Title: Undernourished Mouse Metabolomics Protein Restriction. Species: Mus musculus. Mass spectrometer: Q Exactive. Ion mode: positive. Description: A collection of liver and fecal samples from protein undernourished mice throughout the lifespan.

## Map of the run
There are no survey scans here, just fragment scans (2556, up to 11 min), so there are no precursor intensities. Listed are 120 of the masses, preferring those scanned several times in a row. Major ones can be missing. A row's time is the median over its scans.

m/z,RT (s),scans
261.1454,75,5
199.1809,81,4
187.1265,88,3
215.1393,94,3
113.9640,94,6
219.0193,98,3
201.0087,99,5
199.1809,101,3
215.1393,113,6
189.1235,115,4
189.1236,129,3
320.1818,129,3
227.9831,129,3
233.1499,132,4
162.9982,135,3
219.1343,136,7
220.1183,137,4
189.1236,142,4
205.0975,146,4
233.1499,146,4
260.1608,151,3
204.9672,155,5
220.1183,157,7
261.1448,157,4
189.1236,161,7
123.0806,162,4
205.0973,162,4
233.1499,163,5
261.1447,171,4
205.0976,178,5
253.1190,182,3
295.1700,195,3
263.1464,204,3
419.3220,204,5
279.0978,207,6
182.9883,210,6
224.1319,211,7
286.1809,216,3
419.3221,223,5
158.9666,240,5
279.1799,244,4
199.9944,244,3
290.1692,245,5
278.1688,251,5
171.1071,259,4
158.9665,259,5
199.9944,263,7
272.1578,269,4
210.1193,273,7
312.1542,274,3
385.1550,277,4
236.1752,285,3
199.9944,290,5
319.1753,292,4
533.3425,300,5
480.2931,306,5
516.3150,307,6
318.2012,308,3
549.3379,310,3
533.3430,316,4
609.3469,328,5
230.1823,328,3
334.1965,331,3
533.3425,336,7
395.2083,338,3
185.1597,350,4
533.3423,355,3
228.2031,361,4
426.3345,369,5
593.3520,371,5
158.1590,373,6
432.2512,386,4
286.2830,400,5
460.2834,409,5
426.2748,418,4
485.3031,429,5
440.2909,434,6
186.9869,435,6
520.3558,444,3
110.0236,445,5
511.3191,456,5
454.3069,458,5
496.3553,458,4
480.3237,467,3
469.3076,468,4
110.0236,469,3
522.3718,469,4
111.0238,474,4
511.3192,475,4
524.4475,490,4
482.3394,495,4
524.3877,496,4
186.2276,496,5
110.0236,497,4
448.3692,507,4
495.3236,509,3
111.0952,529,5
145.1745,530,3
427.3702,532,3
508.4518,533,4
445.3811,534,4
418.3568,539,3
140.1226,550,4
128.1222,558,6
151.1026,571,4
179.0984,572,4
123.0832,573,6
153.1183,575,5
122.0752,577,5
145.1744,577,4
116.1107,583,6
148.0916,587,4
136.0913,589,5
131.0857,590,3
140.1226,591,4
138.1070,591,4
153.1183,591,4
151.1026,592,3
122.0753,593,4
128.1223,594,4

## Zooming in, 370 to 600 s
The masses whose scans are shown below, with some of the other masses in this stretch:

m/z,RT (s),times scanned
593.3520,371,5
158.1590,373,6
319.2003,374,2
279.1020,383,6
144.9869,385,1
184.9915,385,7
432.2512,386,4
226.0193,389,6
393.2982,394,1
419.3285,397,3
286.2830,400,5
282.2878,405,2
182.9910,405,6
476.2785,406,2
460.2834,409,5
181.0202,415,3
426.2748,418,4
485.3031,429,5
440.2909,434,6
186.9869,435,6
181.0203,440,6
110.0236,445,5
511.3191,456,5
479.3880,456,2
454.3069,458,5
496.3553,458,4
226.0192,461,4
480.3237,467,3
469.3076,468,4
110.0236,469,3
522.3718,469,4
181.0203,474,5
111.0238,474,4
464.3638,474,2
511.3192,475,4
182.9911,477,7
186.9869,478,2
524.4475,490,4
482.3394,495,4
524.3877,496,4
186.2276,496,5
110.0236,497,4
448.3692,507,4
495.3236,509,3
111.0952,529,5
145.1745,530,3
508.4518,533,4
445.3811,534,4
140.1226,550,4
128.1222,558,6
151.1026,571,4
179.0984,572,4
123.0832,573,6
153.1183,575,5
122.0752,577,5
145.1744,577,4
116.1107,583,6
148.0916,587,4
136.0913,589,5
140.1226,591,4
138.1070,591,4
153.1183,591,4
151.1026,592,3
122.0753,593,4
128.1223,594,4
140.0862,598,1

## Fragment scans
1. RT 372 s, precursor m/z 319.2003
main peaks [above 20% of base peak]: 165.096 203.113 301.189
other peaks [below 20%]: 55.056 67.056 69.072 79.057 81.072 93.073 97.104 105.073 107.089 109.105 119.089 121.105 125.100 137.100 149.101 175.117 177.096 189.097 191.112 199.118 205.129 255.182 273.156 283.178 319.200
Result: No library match. Formula: undetermined. Losses from the precursor: H2O to 301.189, 2 H2O to 283.178.

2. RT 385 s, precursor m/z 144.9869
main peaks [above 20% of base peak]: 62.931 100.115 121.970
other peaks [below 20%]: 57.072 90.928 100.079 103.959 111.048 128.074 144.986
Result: Likely inorganic or metal-containing ion.

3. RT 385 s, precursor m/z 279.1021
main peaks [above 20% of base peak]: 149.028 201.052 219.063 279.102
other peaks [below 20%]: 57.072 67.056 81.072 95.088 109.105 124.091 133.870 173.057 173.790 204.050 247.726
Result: Best ion formula, uncertain: C18H15O3+. May be an in-source fragment. Some main peaks are unassigned, so the spectrum may be mixed.

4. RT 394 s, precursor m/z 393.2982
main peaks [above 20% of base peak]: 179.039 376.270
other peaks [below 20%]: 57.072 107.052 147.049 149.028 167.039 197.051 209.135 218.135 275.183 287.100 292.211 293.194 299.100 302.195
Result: Best ion formula, uncertain: C22H42NaO4+. This spectrum alone may not be enough to confirm it.

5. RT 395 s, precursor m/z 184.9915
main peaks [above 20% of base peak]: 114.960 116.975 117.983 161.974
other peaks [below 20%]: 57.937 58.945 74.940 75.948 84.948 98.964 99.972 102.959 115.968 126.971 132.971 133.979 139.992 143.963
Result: Likely inorganic or metal-containing ion.

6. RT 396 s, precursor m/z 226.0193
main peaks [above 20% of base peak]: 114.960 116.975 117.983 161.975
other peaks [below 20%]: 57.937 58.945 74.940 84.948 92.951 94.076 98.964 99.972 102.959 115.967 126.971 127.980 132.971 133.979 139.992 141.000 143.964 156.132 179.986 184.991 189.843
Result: Likely inorganic or metal-containing ion.

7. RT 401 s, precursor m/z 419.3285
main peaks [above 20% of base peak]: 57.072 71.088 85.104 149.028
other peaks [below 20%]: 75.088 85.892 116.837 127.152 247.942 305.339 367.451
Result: Best ion formula, uncertain: C25H43N2O3+. This scan alone may not settle the call. Some main peaks are unassigned, so the spectrum may be mixed.

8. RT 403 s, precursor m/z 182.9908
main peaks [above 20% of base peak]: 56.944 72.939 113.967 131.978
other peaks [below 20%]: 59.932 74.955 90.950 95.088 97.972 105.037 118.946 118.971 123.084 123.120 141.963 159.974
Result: Likely inorganic or metal-containing ion.

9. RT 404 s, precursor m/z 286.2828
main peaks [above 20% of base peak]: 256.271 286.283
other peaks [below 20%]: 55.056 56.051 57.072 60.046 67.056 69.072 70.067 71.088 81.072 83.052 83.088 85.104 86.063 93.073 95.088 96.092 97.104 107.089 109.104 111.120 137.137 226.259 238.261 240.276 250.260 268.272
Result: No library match. Formula: undetermined. Losses from the precursor: H2O to 268.272, CH2O to 256.271.

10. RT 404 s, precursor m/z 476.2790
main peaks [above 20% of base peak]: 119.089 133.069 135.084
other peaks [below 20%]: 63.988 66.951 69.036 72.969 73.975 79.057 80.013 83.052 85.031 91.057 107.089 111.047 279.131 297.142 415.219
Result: Best ion formula, uncertain: C25H43KNO5+. Another ion of the same compound would help confirm this. Some main peaks are unassigned, so the spectrum may be mixed.

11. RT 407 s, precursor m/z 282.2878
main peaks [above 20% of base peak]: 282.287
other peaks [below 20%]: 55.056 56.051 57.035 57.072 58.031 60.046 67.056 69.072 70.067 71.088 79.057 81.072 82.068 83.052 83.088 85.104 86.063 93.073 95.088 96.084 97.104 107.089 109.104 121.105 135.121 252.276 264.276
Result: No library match. Formula: undetermined. Losses from the precursor: H2O to 264.276, CH2O to 252.276.

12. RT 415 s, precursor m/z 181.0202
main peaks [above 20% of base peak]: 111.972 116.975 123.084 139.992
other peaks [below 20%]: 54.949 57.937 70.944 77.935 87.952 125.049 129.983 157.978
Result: Likely inorganic or metal-containing ion.

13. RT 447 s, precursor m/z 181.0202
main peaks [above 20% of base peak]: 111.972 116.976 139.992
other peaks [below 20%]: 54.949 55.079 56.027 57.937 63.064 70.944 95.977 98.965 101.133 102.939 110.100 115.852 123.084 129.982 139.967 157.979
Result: Likely inorganic or metal-containing ion.

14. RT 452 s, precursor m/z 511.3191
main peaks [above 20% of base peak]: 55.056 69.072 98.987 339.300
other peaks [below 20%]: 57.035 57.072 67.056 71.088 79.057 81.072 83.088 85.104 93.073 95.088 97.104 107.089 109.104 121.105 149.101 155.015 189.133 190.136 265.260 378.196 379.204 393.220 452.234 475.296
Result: Ion formula C26H49NaO6P+; adduct and structure open. Another ion of the same compound would help confirm this.

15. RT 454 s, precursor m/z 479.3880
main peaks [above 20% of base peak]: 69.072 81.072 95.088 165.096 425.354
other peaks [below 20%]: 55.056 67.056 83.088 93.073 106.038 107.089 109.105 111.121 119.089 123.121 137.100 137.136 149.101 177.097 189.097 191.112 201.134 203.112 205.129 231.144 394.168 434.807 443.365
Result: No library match. Formula: undetermined. Losses from the precursor: 2 H2O to 443.365, 3 H2O to 425.354.

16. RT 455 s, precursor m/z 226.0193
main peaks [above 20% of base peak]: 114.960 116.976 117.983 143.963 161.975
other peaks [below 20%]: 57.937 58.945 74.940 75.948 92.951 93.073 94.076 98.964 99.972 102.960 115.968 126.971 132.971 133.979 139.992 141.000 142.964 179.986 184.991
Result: Likely inorganic or metal-containing ion.

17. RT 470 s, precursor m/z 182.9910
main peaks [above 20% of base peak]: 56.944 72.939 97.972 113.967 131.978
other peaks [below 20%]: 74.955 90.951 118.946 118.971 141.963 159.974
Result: Likely inorganic or metal-containing ion.

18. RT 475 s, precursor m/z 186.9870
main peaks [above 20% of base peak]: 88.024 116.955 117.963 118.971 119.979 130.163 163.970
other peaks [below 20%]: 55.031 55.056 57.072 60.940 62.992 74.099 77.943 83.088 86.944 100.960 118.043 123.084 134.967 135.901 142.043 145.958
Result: Likely inorganic or metal-containing ion.

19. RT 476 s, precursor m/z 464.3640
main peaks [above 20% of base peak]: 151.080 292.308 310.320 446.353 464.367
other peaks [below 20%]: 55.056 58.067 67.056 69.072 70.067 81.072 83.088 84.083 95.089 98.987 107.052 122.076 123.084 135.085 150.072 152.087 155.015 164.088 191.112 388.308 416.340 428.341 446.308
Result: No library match. Formula: undetermined. Losses from the precursor: H2O to 446.353, 2 H2O to 428.341.

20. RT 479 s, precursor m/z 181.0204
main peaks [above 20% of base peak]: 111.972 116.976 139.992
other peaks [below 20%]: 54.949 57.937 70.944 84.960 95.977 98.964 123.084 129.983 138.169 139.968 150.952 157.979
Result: Likely inorganic or metal-containing ion.

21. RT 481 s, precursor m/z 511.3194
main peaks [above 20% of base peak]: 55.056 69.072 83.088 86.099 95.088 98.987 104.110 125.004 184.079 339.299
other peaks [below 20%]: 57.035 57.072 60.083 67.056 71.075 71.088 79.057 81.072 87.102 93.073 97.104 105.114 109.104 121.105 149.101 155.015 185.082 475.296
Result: Best ion formula, uncertain: C26H49NaO6P+. Another ion of the same compound would help confirm this. Some main peaks are unassigned, so the spectrum may be mixed.

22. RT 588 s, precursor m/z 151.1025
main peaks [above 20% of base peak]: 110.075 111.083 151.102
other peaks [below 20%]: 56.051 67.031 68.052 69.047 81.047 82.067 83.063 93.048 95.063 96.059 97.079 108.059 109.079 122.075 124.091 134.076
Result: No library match. Formula: undetermined. Losses from the precursor: NH3 to 134.076, HCN to 124.091.

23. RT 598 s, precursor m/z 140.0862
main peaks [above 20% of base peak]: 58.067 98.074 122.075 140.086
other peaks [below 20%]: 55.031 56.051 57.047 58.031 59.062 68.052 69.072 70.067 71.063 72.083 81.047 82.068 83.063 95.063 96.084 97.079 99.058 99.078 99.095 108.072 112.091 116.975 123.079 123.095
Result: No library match. Formula: undetermined. Losses from the precursor: H2O to 122.075, C2H2O to 98.074.

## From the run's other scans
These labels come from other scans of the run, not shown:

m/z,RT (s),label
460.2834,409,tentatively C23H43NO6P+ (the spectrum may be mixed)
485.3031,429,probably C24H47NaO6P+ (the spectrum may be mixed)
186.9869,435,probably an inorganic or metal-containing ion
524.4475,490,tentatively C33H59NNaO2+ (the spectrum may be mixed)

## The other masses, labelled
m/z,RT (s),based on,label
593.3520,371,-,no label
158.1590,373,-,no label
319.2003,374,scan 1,no label
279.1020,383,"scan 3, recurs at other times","tentatively C18H15O3+ (the spectrum may be mixed) (perhaps background, or a peak's tail)"
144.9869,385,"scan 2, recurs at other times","probably an inorganic or metal-containing ion (perhaps background, or a peak's tail)"
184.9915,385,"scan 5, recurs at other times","probably an inorganic or metal-containing ion (perhaps background, or a peak's tail)"
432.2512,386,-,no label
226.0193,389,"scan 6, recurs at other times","probably an inorganic or metal-containing ion (perhaps background, or a peak's tail)"
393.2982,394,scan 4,tentatively C22H42NaO4+
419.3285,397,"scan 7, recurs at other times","tentatively C25H43N2O3+ (the spectrum may be mixed) (perhaps background, or a peak's tail)"
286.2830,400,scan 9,no label
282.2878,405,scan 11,no label
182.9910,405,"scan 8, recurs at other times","probably an inorganic or metal-containing ion (perhaps background, or a peak's tail)"
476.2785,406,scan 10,tentatively C25H43KNO5+ (the spectrum may be mixed)
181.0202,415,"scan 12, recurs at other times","probably an inorganic or metal-containing ion (perhaps background, or a peak's tail)"
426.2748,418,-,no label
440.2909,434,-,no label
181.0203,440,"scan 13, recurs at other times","probably an inorganic or metal-containing ion (perhaps background, or a peak's tail)"
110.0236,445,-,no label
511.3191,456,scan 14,probably C26H49NaO6P+
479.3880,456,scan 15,no label
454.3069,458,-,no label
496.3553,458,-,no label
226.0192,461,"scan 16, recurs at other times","probably an inorganic or metal-containing ion (perhaps background, or a peak's tail)"
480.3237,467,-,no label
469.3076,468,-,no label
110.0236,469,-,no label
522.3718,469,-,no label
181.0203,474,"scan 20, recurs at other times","probably an inorganic or metal-containing ion (perhaps background, or a peak's tail)"
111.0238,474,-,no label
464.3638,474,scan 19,no label
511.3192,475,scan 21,tentatively C26H49NaO6P+ (the spectrum may be mixed)
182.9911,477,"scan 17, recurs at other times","probably an inorganic or metal-containing ion (perhaps background, or a peak's tail)"
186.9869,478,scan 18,probably an inorganic or metal-containing ion
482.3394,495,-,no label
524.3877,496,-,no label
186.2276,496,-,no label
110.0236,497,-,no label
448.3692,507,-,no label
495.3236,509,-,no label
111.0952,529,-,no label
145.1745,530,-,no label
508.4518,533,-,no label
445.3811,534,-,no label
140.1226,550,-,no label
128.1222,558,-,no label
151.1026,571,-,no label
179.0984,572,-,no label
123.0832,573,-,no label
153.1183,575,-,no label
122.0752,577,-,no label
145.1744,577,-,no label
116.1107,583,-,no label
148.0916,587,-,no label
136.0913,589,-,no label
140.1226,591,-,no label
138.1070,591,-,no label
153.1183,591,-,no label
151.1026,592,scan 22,no label
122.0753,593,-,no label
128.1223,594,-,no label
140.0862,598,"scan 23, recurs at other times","no label (perhaps background, or a peak's tail)"